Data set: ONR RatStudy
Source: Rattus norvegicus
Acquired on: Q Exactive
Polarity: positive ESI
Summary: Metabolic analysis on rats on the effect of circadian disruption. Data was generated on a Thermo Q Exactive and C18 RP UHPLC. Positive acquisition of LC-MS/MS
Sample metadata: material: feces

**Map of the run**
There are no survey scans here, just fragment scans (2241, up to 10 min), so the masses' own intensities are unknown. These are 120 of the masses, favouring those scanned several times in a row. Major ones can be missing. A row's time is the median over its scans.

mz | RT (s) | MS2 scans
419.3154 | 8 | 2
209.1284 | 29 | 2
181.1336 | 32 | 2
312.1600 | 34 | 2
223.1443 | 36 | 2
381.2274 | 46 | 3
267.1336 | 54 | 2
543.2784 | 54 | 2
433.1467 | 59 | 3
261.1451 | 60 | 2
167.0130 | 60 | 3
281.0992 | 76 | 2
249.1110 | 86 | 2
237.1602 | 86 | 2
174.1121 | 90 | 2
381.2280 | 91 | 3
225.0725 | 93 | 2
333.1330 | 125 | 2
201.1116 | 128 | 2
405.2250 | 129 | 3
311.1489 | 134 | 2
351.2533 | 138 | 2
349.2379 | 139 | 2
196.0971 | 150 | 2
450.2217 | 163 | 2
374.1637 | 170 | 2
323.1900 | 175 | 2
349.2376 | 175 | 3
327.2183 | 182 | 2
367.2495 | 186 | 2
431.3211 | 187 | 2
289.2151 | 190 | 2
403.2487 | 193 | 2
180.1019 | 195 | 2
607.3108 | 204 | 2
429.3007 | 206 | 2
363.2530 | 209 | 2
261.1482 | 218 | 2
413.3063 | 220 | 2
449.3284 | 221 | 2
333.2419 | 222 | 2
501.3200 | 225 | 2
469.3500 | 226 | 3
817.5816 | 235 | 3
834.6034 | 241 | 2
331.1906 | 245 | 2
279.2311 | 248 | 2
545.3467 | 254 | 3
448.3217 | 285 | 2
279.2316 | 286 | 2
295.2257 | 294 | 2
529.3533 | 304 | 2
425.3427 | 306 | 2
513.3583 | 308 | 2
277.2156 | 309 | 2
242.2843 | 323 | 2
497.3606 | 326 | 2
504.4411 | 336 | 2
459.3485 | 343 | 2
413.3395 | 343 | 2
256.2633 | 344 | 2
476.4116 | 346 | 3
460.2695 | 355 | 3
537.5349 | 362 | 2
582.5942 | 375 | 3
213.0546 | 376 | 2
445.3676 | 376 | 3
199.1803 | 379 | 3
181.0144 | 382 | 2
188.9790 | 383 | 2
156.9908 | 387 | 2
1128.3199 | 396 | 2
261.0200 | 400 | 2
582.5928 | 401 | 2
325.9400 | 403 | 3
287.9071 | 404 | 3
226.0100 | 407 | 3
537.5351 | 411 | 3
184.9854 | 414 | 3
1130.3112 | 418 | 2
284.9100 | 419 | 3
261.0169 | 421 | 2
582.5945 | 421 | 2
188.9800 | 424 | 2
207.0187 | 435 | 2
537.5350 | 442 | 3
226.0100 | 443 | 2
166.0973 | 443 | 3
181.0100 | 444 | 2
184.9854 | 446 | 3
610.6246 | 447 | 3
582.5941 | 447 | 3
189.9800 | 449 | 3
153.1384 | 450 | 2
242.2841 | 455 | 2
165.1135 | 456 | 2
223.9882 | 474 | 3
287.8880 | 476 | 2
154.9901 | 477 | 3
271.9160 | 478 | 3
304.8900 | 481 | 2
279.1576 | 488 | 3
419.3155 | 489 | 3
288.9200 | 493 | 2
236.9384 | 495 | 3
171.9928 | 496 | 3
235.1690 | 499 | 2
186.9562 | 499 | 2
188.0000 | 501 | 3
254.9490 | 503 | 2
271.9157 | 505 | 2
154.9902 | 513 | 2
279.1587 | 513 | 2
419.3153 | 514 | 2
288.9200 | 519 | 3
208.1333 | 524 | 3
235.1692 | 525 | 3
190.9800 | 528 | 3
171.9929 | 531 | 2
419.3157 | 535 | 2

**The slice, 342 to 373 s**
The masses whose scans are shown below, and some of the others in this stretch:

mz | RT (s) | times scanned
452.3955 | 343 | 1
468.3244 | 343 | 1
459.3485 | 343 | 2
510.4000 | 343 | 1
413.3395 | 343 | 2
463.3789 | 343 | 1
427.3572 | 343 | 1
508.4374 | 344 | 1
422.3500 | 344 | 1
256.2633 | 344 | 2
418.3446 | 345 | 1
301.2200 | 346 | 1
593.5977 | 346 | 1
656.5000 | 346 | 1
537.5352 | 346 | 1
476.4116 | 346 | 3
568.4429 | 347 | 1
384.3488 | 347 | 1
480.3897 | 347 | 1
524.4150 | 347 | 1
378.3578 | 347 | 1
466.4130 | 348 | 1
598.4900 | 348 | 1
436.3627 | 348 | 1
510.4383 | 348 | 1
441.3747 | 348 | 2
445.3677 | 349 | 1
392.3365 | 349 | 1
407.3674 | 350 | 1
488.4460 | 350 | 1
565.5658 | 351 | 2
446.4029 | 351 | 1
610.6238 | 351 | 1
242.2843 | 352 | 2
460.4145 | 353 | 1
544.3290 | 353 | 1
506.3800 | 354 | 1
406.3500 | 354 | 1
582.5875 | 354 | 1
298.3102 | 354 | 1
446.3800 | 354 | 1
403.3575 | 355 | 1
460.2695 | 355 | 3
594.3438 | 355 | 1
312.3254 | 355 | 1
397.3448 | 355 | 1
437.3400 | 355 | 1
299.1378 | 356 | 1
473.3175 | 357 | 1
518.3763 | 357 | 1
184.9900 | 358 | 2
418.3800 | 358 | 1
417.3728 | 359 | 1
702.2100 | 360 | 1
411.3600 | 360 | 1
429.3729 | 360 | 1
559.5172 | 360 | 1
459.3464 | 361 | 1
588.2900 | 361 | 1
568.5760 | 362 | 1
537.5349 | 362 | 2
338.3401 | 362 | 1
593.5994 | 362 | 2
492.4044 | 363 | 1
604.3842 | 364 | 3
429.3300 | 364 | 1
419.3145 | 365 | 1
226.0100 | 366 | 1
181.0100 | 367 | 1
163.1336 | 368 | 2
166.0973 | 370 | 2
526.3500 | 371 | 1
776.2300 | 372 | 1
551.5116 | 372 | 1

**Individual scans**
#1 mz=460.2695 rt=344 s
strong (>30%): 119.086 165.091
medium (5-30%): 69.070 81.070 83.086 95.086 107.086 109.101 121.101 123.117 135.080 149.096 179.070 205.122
Tentative composition C26H38NO6+. This spectrum alone may not be enough to confirm it. Confidence 0.57.
Peak assignments: 69.070 C5H9+ | 81.070 C6H9+ | 83.086 C6H11+ | 95.086 C7H11+ | 107.086 C8H11+ | 109.101 C8H13+ | 119.086 C9H11+ | 123.117 C9H15+ | 135.080 C9H11O+ | 149.096 C10H13O+ | 165.091 C10H13O2+ | 179.070 C10H11O3+ | 205.122 C13H17O2+

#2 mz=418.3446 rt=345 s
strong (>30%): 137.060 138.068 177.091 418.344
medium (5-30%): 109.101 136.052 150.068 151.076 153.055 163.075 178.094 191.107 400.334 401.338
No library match. Formula candidates: C23H49NO3P+ 0.13. Mass differences fit H2O to 400.334. Low-mass fragments fit 109.101 C8H13+.

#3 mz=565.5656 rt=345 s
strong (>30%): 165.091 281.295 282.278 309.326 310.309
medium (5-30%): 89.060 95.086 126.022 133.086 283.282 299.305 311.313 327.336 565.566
[M+H]+ of C36H72N2O2; probably N-[2-(hexadecanoylamino)ethyl]octadecanamide, CCCCCCCCCCCCCCCCCC(=O)NCCNC(=O)CCCCCCCCCCCCCCC or a near isomer. Confidence 0.71.
Peak assignments: 95.086 C7H11+ | 165.091 C10H13O2+ | 281.295 C18H37N2+ | 282.278 C18H36NO+ | 299.305 C18H39N2O+ | 309.326 C20H41N2+ | 310.309 C20H40NO+ | 327.336 C20H43N2O+ | 565.566 precursor

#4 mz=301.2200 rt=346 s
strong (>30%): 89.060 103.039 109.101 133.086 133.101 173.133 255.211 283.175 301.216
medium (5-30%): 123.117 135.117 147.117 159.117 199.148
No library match. No confident formula. Low-mass fragments fit 123.117 C9H15+, 109.101 C8H13+, 89.060 C4H9O2+. Possible markers: 89.060 (polyethylene glycol unit).

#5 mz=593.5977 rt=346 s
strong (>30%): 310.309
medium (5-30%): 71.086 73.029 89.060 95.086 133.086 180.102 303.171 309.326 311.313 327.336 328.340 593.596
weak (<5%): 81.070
[M+H]+ of C38H76N2O2; probably CCCCCCCCCCCCCCCCCC(=O)NCCNC(=O)CCCCCCCCCCCCCCCCC or a near isomer. Confidence 0.72.
Peak assignments: 71.086 C5H11+ | 73.029 C3H5O2+ | 81.070 C6H9+ | 95.086 C7H11+ | 309.326 C20H41N2+ | 310.309 C20H40NO+ | 327.336 C20H43N2O+ | 593.596 precursor

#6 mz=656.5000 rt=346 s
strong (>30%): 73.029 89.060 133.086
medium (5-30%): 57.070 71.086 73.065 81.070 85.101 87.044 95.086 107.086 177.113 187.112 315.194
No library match. No confident formula. Low-mass fragments fit 107.086 C8H11+, 95.086 C7H11+, 89.060 C4H9O2+, 87.044 C4H7O2+, 85.101 C6H13+, 81.070 C6H9+, 73.065 C4H9O+, 73.029 C3H5O2+, 71.086 C5H11+, 57.070 C4H9+. Possible markers: 89.060 (polyethylene glycol unit).

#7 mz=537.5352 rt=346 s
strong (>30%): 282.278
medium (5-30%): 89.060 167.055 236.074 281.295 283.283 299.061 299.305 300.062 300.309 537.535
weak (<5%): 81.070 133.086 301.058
Tentatively N-[2-(hexadecanoylamino)ethyl]hexadecanamide, CCCCCCCCCCCCCCCC(=O)NCCNC(=O)CCCCCCCCCCCCCCC or a related isomer (C34H68N2O2, [M+H]+). Confidence 0.70. Class: Fatty Acyls.
Peak assignments: 81.070 C6H9+ | 281.295 C18H37N2+ | 282.278 C18H36NO+ | 299.305 C18H39N2O+ | 537.535 precursor

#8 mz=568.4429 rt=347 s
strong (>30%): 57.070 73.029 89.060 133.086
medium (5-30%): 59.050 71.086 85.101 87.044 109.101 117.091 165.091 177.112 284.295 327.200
Ion C29H62NO9+, likely [M+NH4]+ of C29H58O9; structure open. Confidence 0.94.
Peak assignments: 57.070 C4H9+ | 59.050 C3H7O+ | 71.086 C5H11+ | 73.029 C3H5O2+ | 85.101 C6H13+ | 87.044 C4H7O2+ | 89.060 C4H9O2+ | 109.101 C8H13+ | 117.091 C6H13O2+ | 133.086 C6H13O3+ | 165.091 C10H13O2+ | 177.112 C8H17O4+ | 284.295 C18H38NO+ | 327.200 C14H31O8+

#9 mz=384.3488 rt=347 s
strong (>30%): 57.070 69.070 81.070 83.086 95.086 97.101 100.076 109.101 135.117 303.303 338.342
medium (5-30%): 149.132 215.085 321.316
Composition C23H46NO3+; not identified further. Confidence 0.99.
Peak assignments: 57.070 C4H9+ | 69.070 C5H9+ | 81.070 C6H9+ | 83.086 C6H11+ | 95.086 C7H11+ | 97.101 C7H13+ | 100.076 C5H10NO+ | 109.101 C8H13+ | 135.117 C10H15+ | 149.132 C11H17+ | 303.303 C22H39+ | 321.316 C22H41O+ (loss of CH5NO2) | 338.342 C22H44NO+ (loss of CH2O2)

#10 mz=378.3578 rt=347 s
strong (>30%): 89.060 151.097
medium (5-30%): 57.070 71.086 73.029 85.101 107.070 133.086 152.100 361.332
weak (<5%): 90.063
[M+NH4]+ of C21H44O4; probably 2-[2-(2-pentadecoxyethoxy)ethoxy]ethanol, CCCCCCCCCCCCCCCOCCOCCOCCO or a near isomer. Confidence 0.70.
Peak assignments: 57.070 C4H9+ | 71.086 C5H11+ | 73.029 C3H5O2+ | 85.101 C6H13+ | 107.070 C4H11O3+ | 151.097 C6H15O4+ | 361.332 C21H45O4+ (loss of NH3)

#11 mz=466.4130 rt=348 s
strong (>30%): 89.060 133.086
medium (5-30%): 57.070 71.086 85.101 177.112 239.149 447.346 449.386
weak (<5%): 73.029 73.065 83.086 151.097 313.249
Tentatively CCCCCCCCCCCCCCCOCCOCCOCCOCCOCCO or a related isomer (C25H52O6, [M+NH4]+). Confidence 0.57. Class: Organooxygen compounds.
Peak assignments: 57.070 C4H9+ | 71.086 C5H11+ | 73.029 C3H5O2+ | 73.065 C4H9O+ | 85.101 C6H13+ | 151.097 C6H15O4+ | 239.149 C10H23O6+ | 449.386 C25H53O6+ (loss of NH3)

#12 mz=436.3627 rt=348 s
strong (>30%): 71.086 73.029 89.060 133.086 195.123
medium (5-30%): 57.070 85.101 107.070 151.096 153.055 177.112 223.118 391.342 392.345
Ion C23H50NO6+, likely [M+NH4]+ of C23H46O6; structure open. Confidence 0.89. Class: Carboxylic acids and derivatives.
Possible structures for C23H46O6 [M+NH4]+ (probability): CCCCCCCCCCCCCCOCCOCCOCCOCCOC=O (in silico) (21%) | something else (79%)
Peak assignments: 57.070 C4H9+ | 71.086 C5H11+ | 73.029 C3H5O2+ | 85.101 C6H13+ | 107.070 C4H11O3+ | 151.096 C6H15O4+ | 153.055 C8H9O3+ | 195.123 C8H19O5+ | 223.118 C9H19O6+ | 391.342 C22H47O5+ (loss of CH3NO)

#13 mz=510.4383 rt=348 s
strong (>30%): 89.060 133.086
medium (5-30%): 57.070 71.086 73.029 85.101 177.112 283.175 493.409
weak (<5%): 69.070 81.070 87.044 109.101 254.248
Tentatively CCCCCCCCCCCCCCCOCCOCCOCCOCCOCCOCCO or a related isomer (C27H56O7, [M+NH4]+). Confidence 0.63. Class: Organooxygen compounds.
Peak assignments: 57.070 C4H9+ | 69.070 C5H9+ | 71.086 C5H11+ | 73.029 C3H5O2+ | 85.101 C6H13+ | 109.101 C8H13+ | 254.248 C16H32NO+ | 283.175 C12H27O7+ | 493.409 C27H57O7+ (loss of NH3)

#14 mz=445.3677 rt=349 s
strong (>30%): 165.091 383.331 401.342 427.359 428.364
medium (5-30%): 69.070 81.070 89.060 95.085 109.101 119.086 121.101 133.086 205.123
Ion C29H49O3+, likely [M+H]+ of C29H48O3; structure open. Confidence 0.70.
Possible structures for C29H48O3 [M+H]+ (probability): CC(C)CCCC(C)C1CCC2C3CC4(OCCO4)C4CC(=O)CCC4(C)C3CCC12C (6%) | CC(C)CCCC(C)C1CCC2C3CCC4CC5(CC(=O)C4(C)C3CCC12C)OCCO5 (5%) | CC(C)CCCC(C)C1CCC2C3C(=O)C=C4CC(OCCO)CCC4(C)C3CCC12C (4%) | something else (85%)
Peak assignments: 69.070 C5H9+ | 81.070 C6H9+ | 95.085 C7H11+ | 109.101 C8H13+ | 119.086 C9H11+ | 165.091 C10H13O2+ | 205.123 C13H17O2+ | 383.331 C27H43O+ (loss of C2H6O2) | 401.342 C27H45O2+ (loss of C2H4O) | 427.359 C29H47O2+ (loss of H2O) | 428.364 C29H48O2+•

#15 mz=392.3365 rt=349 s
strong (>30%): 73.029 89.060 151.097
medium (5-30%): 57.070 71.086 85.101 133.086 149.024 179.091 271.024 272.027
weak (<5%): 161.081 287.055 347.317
Ion C21H46NO5+, likely [M+NH4]+ of C21H42O5; structure open. Confidence 0.72.
Possible structures for C21H42O5 [M+NH4]+ (probability): CCCCCCCCCCCCCCOCCOCCOCCOC=O (in silico) (17%) | something else (83%)
Peak assignments: 57.070 C4H9+ | 71.086 C5H11+ | 73.029 C3H5O2+ | 85.101 C6H13+ | 151.097 C6H15O4+ | 179.091 C7H15O5+

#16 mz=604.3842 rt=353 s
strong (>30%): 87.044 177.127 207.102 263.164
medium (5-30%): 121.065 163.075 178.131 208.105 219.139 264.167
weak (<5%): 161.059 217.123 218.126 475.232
[M+NH4]+ of C34H50O8, probably Cc1cc(CCC(=O)OCCOCCOCCOC(=O)CCc2cc(C)c(O)c(C(C)(C)C)c2)cc(C(C)(C)C)c1O. Confidence 0.85. Class: Benzene and substituted derivatives.
Possible structures for C34H50O8 [M+NH4]+ (probability): Cc1cc(CCC(=O)OCCOCCOCCOC(=O)CCc2cc(C)c(O)c(C(C)(C)C)c2)cc(C(C)(C)C)c1O (85%) | something else (15%)
Peak assignments: 87.044 C4H7O2+ | 121.065 C8H9O+ | 163.075 C10H11O2+ | 177.127 C12H17O+ (piece *Cc1cc(C)c(O)c(C(C)(C)C)c1) | 207.102 C12H15O3+ | 217.123 C14H17O2+ | 219.139 C14H19O2+ (piece *C(=O)CCc1cc(C)c(O)c(C(C)(C)C)c1) | 263.164 C16H23O3+ (piece *CCOC(=O)CCc1cc(C)c(O)c(C(C)(C)C)c1)

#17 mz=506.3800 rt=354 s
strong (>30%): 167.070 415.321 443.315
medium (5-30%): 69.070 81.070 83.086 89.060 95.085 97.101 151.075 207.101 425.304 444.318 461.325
Tentative composition C30H52NO5+. Confidence 0.78.
Peak assignments: 69.070 C5H9+ | 81.070 C6H9+ | 83.086 C6H11+ | 95.085 C7H11+ | 97.101 C7H13+ | 151.075 C9H11O2+ | 167.070 C9H11O3+ | 207.101 C12H15O3+ | 415.321 C27H43O3+ (loss of C3H9NO2) | 425.304 C28H41O3+ | 443.315 C28H43O4+ | 461.325 C28H45O5+ (loss of C2H7N)

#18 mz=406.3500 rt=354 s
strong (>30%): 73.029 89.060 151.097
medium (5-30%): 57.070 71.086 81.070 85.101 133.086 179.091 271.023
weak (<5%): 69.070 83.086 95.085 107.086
Ion C22H48NO5+, likely [M+NH4]+ of C22H44O5; structure open. Confidence 0.90.
Possible structures for C22H44O5 [M+NH4]+ (probability): CCCCCCCCCCCCCCCOCCOCCOCCOC=O (in silico) (16%) | something else (84%)
Peak assignments: 57.070 C4H9+ | 71.086 C5H11+ | 73.029 C3H5O2+ | 81.070 C6H9+ | 85.101 C6H13+ | 95.085 C7H11+ | 151.097 C6H15O4+ | 179.091 C7H15O5+

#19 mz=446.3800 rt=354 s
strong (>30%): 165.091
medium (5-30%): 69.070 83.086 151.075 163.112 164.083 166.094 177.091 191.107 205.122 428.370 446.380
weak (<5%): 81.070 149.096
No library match. No confident formula. Low-mass fragments fit 83.086 C6H11+, 69.070 C5H9+.

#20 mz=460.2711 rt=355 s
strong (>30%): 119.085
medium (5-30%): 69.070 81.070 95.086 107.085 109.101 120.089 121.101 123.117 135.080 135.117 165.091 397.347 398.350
Tentative composition C27H34N5O2+. This scan alone may not settle the call. Confidence 0.78.
Peak assignments: 69.070 C5H9+ | 81.070 C6H9+ | 95.086 C7H11+ | 107.085 C8H11+ | 109.101 C8H13+ | 119.085 C9H11+ | 123.117 C9H15+ | 135.080 C9H11O+ | 135.117 C10H15+ | 165.091 C10H13O2+

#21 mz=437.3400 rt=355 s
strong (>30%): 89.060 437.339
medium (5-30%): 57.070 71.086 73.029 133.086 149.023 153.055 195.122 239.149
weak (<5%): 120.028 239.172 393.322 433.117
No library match. No confident formula. Low-mass fragments fit 89.060 C4H9O2+, 73.029 C3H5O2+, 71.086 C5H11+, 57.070 C4H9+. Possible markers: 89.060 (polyethylene glycol unit).

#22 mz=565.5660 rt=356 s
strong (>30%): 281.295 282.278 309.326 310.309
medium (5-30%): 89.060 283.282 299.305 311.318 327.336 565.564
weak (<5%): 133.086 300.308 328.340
[M+H]+ of C36H72N2O2; probably N-[2-(hexadecanoylamino)ethyl]octadecanamide, CCCCCCCCCCCCCCCCCC(=O)NCCNC(=O)CCCCCCCCCCCCCCC or a near isomer. Confidence 0.73. Class: Fatty Acyls.
Peak assignments: 281.295 C18H37N2+ | 282.278 C18H36NO+ | 299.305 C18H39N2O+ | 309.326 C20H41N2+ | 310.309 C20H40NO+ | 327.336 C20H43N2O+ | 565.564 precursor

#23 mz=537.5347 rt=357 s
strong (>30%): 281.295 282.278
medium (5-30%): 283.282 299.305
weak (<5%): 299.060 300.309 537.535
Tentatively N-[2-(hexadecanoylamino)ethyl]hexadecanamide, CCCCCCCCCCCCCCCC(=O)NCCNC(=O)CCCCCCCCCCCCCCC or a related isomer (C34H68N2O2, [M+H]+). Confidence 0.68. Class: Fatty Acyls.
Peak assignments: 281.295 C18H37N2+ | 282.278 C18H36NO+ | 299.305 C18H39N2O+ | 537.535 precursor

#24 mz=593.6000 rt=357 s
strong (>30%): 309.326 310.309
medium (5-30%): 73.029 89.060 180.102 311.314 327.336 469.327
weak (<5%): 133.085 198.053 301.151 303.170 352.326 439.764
[M+H]+ of C38H76N2O2; probably CCCCCCCCCCCCCCCCCC(=O)NCCNC(=O)CCCCCCCCCCCCCCCCC or a near isomer. Confidence 0.73.
Peak assignments: 73.029 C3H5O2+ | 309.326 C20H41N2+ | 310.309 C20H40NO+ | 327.336 C20H43N2O+

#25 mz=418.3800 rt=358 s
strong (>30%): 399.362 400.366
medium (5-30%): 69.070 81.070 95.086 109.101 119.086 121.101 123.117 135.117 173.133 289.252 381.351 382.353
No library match. No confident formula. Low-mass fragments fit 173.133 C13H17+, 135.117 C10H15+, 123.117 C9H15+, 119.086 C9H11+, 109.101 C8H13+, 95.086 C7H11+, 81.070 C6H9+, 69.070 C5H9+.

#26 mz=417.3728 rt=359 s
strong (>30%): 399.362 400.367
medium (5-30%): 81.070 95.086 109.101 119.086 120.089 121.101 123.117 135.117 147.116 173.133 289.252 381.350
Ion C28H49O2+, likely [M+H]+ of C28H48O2; structure open. Confidence 0.88.
Possible structures for C28H48O2 [M+H]+ (probability): CC(C)CCCC(C)C1CC(C)(O)C2C3=CCC4CC(O)CCC4(C)C3CCC12C (11%) | CC(C)CCCC(C)C1CC(O)C2(C)C3=CCC4CC(O)CCC4(C)C3CCC12C (5%) | CC(C)CCCC(C)C1CCC2C3C(CCC12C)C1(C)CCC(O)CC1=CC3(C)O (3%) | something else (81%)
Peak assignments: 81.070 C6H9+ | 95.086 C7H11+ | 109.101 C8H13+ | 119.086 C9H11+ | 123.117 C9H15+ | 135.117 C10H15+ | 147.116 C11H15+ | 173.133 C13H17+ | 289.252 C20H33O+ (loss of C8H16O) | 381.350 C28H45+ (loss of 2 H2O) | 399.362 C28H47O+ (loss of H2O)

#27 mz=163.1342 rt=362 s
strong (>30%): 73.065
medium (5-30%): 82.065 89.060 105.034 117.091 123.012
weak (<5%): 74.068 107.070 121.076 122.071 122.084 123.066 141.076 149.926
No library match. No confident formula. Low-mass fragments fit 89.060 C4H9O2+, 73.065 C4H9O+. Possible markers: 89.060 (polyethylene glycol unit).

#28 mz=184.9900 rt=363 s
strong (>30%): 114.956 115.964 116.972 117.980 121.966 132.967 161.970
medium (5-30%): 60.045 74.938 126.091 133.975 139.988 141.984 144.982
Reads as inorganic or metal-containing ion. Confidence 0.80.

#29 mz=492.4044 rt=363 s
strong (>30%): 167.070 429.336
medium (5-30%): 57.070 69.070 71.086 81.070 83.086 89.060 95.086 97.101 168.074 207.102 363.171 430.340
Ion C30H54NO4+, likely [M+NH4]+ of C30H50O4; structure open. Confidence 0.85. Class: Prenol lipids.
Peak assignments: 57.070 C4H9+ | 69.070 C5H9+ | 71.086 C5H11+ | 81.070 C6H9+ | 83.086 C6H11+ | 95.086 C7H11+ | 97.101 C7H13+ | 167.070 C9H11O3+ | 207.102 C12H15O3+ | 429.336 C28H45O3+

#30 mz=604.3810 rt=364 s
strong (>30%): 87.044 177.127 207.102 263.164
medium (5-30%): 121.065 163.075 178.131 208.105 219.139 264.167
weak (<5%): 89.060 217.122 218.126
[M+NH4]+ of C34H50O8, probably Cc1cc(CCC(=O)OCCOCCOCCOC(=O)CCc2cc(C)c(O)c(C(C)(C)C)c2)cc(C(C)(C)C)c1O. Confidence 0.85.
Possible structures for C34H50O8 [M+NH4]+ (probability): Cc1cc(CCC(=O)OCCOCCOCCOC(=O)CCc2cc(C)c(O)c(C(C)(C)C)c2)cc(C(C)(C)C)c1O (85%) | something else (15%)
Peak assignments: 87.044 C4H7O2+ | 121.065 C8H9O+ | 163.075 C10H11O2+ | 177.127 C12H17O+ (piece *Cc1cc(C)c(O)c(C(C)(C)C)c1) | 207.102 C12H15O3+ | 219.139 C14H19O2+ (piece *C(=O)CCc1cc(C)c(O)c(C(C)(C)C)c1) | 263.164 C16H23O3+ (piece *CCOC(=O)CCc1cc(C)c(O)c(C(C)(C)C)c1)

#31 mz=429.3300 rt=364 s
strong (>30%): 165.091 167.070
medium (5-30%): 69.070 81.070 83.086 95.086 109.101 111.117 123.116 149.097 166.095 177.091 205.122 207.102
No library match. Formula candidates: C23H45N2O5+ 0.23. Low-mass fragments fit 149.097 C10H13O+, 123.116 C9H15+, 111.117 C8H15+, 109.101 C8H13+, 95.086 C7H11+, 83.086 C6H11+, 81.070 C6H9+, 69.070 C5H9+.

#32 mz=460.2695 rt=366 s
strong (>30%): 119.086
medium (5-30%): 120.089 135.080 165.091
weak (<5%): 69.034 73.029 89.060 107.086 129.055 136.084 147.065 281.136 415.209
Tentative composition C26H38NO6+. This scan alone may not settle the call. Confidence 0.76.
Peak assignments: 107.086 C8H11+ | 119.086 C9H11+ | 135.080 C9H11O+ | 165.091 C10H13O2+

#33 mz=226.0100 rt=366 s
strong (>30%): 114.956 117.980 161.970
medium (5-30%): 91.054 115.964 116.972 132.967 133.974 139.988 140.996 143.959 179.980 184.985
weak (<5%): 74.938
Reads as inorganic or metal-containing ion. Confidence 0.80.

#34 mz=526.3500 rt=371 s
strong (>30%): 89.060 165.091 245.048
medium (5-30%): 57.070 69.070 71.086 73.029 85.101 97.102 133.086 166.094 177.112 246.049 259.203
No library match. No confident formula. Low-mass fragments fit 97.102 C7H13+, 89.060 C4H9O2+, 85.101 C6H13+, 73.029 C3H5O2+, 71.086 C5H11+, 69.070 C5H9+, 57.070 C4H9+. Possible markers: 89.060 (polyethylene glycol unit).

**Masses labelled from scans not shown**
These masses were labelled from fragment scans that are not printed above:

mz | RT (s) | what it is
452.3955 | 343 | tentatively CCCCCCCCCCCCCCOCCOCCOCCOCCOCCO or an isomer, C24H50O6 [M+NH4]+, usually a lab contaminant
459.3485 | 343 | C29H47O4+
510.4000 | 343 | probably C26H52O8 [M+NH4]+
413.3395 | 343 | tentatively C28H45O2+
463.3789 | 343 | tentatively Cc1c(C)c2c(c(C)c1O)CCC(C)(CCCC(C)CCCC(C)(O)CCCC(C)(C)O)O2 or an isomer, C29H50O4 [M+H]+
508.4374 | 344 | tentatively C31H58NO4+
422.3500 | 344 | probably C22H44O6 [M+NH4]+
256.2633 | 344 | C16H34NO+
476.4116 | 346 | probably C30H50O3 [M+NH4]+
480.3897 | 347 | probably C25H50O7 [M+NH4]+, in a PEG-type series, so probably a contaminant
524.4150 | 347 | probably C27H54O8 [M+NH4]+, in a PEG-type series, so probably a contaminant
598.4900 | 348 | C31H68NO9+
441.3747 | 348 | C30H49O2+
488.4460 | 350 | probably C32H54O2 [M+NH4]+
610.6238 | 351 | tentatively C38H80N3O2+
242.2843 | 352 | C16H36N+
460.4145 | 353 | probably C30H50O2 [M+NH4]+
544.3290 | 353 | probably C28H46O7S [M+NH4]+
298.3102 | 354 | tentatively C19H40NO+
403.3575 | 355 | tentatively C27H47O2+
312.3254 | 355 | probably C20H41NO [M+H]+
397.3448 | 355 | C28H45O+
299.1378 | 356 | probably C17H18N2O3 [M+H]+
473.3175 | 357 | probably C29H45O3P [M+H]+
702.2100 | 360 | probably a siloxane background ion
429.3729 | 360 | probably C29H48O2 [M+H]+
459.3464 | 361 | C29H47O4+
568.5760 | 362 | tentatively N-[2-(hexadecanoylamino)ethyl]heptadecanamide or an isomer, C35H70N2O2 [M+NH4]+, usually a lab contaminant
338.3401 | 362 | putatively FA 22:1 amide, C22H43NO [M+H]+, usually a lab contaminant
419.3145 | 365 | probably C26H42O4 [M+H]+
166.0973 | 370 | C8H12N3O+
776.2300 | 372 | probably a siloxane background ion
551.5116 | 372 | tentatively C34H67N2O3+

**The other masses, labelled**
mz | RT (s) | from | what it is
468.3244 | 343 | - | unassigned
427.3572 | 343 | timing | probably [M+H-2H2O]+ of the molecule that gives 463.3789 (C29H50O4)
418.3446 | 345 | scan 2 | unassigned
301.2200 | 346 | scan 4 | unassigned
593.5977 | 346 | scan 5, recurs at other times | likely CCCCCCCCCCCCCCCCCC(=O)NCCNC(=O)CCCCCCCCCCCCCCCCC or an isomer, C38H76N2O2 [M+H]+, usually a lab contaminant (perhaps background, or a peak's tail)
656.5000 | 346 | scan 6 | unassigned
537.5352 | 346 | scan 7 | tentatively N-[2-(hexadecanoylamino)ethyl]hexadecanamide or an isomer, C34H68N2O2 [M+H]+, usually a lab contaminant
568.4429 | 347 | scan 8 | probably C29H58O9 [M+NH4]+, in a PEG-type series, so probably a contaminant
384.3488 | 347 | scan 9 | C23H46NO3+
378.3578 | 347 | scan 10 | likely 2-[2-(2-pentadecoxyethoxy)ethoxy]ethanol or an isomer, C21H44O4 [M+NH4]+, usually a lab contaminant
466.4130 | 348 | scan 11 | tentatively CCCCCCCCCCCCCCCOCCOCCOCCOCCOCCO or an isomer, C25H52O6 [M+NH4]+, usually a lab contaminant
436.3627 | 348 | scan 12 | probably C23H46O6 [M+NH4]+, in a PEG-type series, so probably a contaminant
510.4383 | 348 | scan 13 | tentatively CCCCCCCCCCCCCCCOCCOCCOCCOCCOCCOCCO or an isomer, C27H56O7 [M+NH4]+, usually a lab contaminant
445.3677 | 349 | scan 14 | probably C29H48O3 [M+H]+
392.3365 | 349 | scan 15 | probably C21H42O5 [M+NH4]+, in a PEG-type series, so probably a contaminant
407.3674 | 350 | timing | probably [M+H-2H2O]+ of the molecule that gives 460.4145 (C30H50O2)
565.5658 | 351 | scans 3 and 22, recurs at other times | likely N-[2-(hexadecanoylamino)ethyl]octadecanamide or an isomer, C36H72N2O2 [M+H]+, usually a lab contaminant (perhaps background, or a peak's tail)
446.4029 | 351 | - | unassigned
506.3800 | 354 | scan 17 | tentatively C30H52NO5+
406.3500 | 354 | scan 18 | probably C22H44O5 [M+NH4]+
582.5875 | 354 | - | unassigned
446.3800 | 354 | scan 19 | unassigned
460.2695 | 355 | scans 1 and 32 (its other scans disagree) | tentatively C26H38NO6+
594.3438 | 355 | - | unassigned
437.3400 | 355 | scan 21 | unassigned
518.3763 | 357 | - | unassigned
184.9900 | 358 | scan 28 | probably an inorganic or metal-containing ion
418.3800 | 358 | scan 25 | unassigned
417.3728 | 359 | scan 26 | probably C28H48O2 [M+H]+
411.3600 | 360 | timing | probably [M+H-H2O]+ of the molecule that gives 429.3729 (C29H48O2)
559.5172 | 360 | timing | probably [M+Na]+ of the molecule that gives 537.5349 (tentatively N-[2-(hexadecanoylamino)ethyl]hexadecanamide or an isomer), usually a lab contaminant
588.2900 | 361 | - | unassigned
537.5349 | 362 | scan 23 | tentatively N-[2-(hexadecanoylamino)ethyl]hexadecanamide or an isomer, C34H68N2O2 [M+H]+, usually a lab contaminant
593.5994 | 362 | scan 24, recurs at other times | likely CCCCCCCCCCCCCCCCCC(=O)NCCNC(=O)CCCCCCCCCCCCCCCCC or an isomer, C38H76N2O2 [M+H]+, usually a lab contaminant (perhaps background, or a peak's tail)
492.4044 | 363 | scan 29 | probably C30H50O4 [M+NH4]+
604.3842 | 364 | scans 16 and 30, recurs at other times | likely Cc1cc(CCC(=O)OCCOCCOCCOC(=O)CCc2cc(C)c(O)c(C(C)(C)C)c2)cc(C(C)(C)C)c1O, C34H50O8 [M+NH4]+, usually a lab contaminant (perhaps background, or a peak's tail)
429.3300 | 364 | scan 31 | unassigned
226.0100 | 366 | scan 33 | probably an inorganic or metal-containing ion
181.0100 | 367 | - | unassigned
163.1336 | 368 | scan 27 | unassigned
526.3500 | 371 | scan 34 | unassigned

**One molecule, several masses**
- At 343 s, 2 masses probably come from one molecule, tentatively Cc1c(C)c2c(c(C)c1O)CCC(C)(CCCC(C)CCCC(C)(O)CCCC(C)(C)O)O2 or an isomer (C29H50O4): 463.3789 [M+H]+ and 427.3572 [M+H-2H2O]+.
- At 353 s, 2 masses probably come from one molecule, C30H50O2: 460.4145 [M+NH4]+ and 407.3674 [M+H-2H2O]+.
- At 360 s, 2 masses probably come from one molecule, C29H48O2: 429.3729 [M+H]+ and 411.3600 [M+H-H2O]+.
- At 362 s, 2 masses probably come from one molecule, tentatively N-[2-(hexadecanoylamino)ethyl]hexadecanamide or an isomer (C34H68N2O2), usually a lab contaminant: 537.5349 [M+H]+ and 559.5172 [M+Na]+.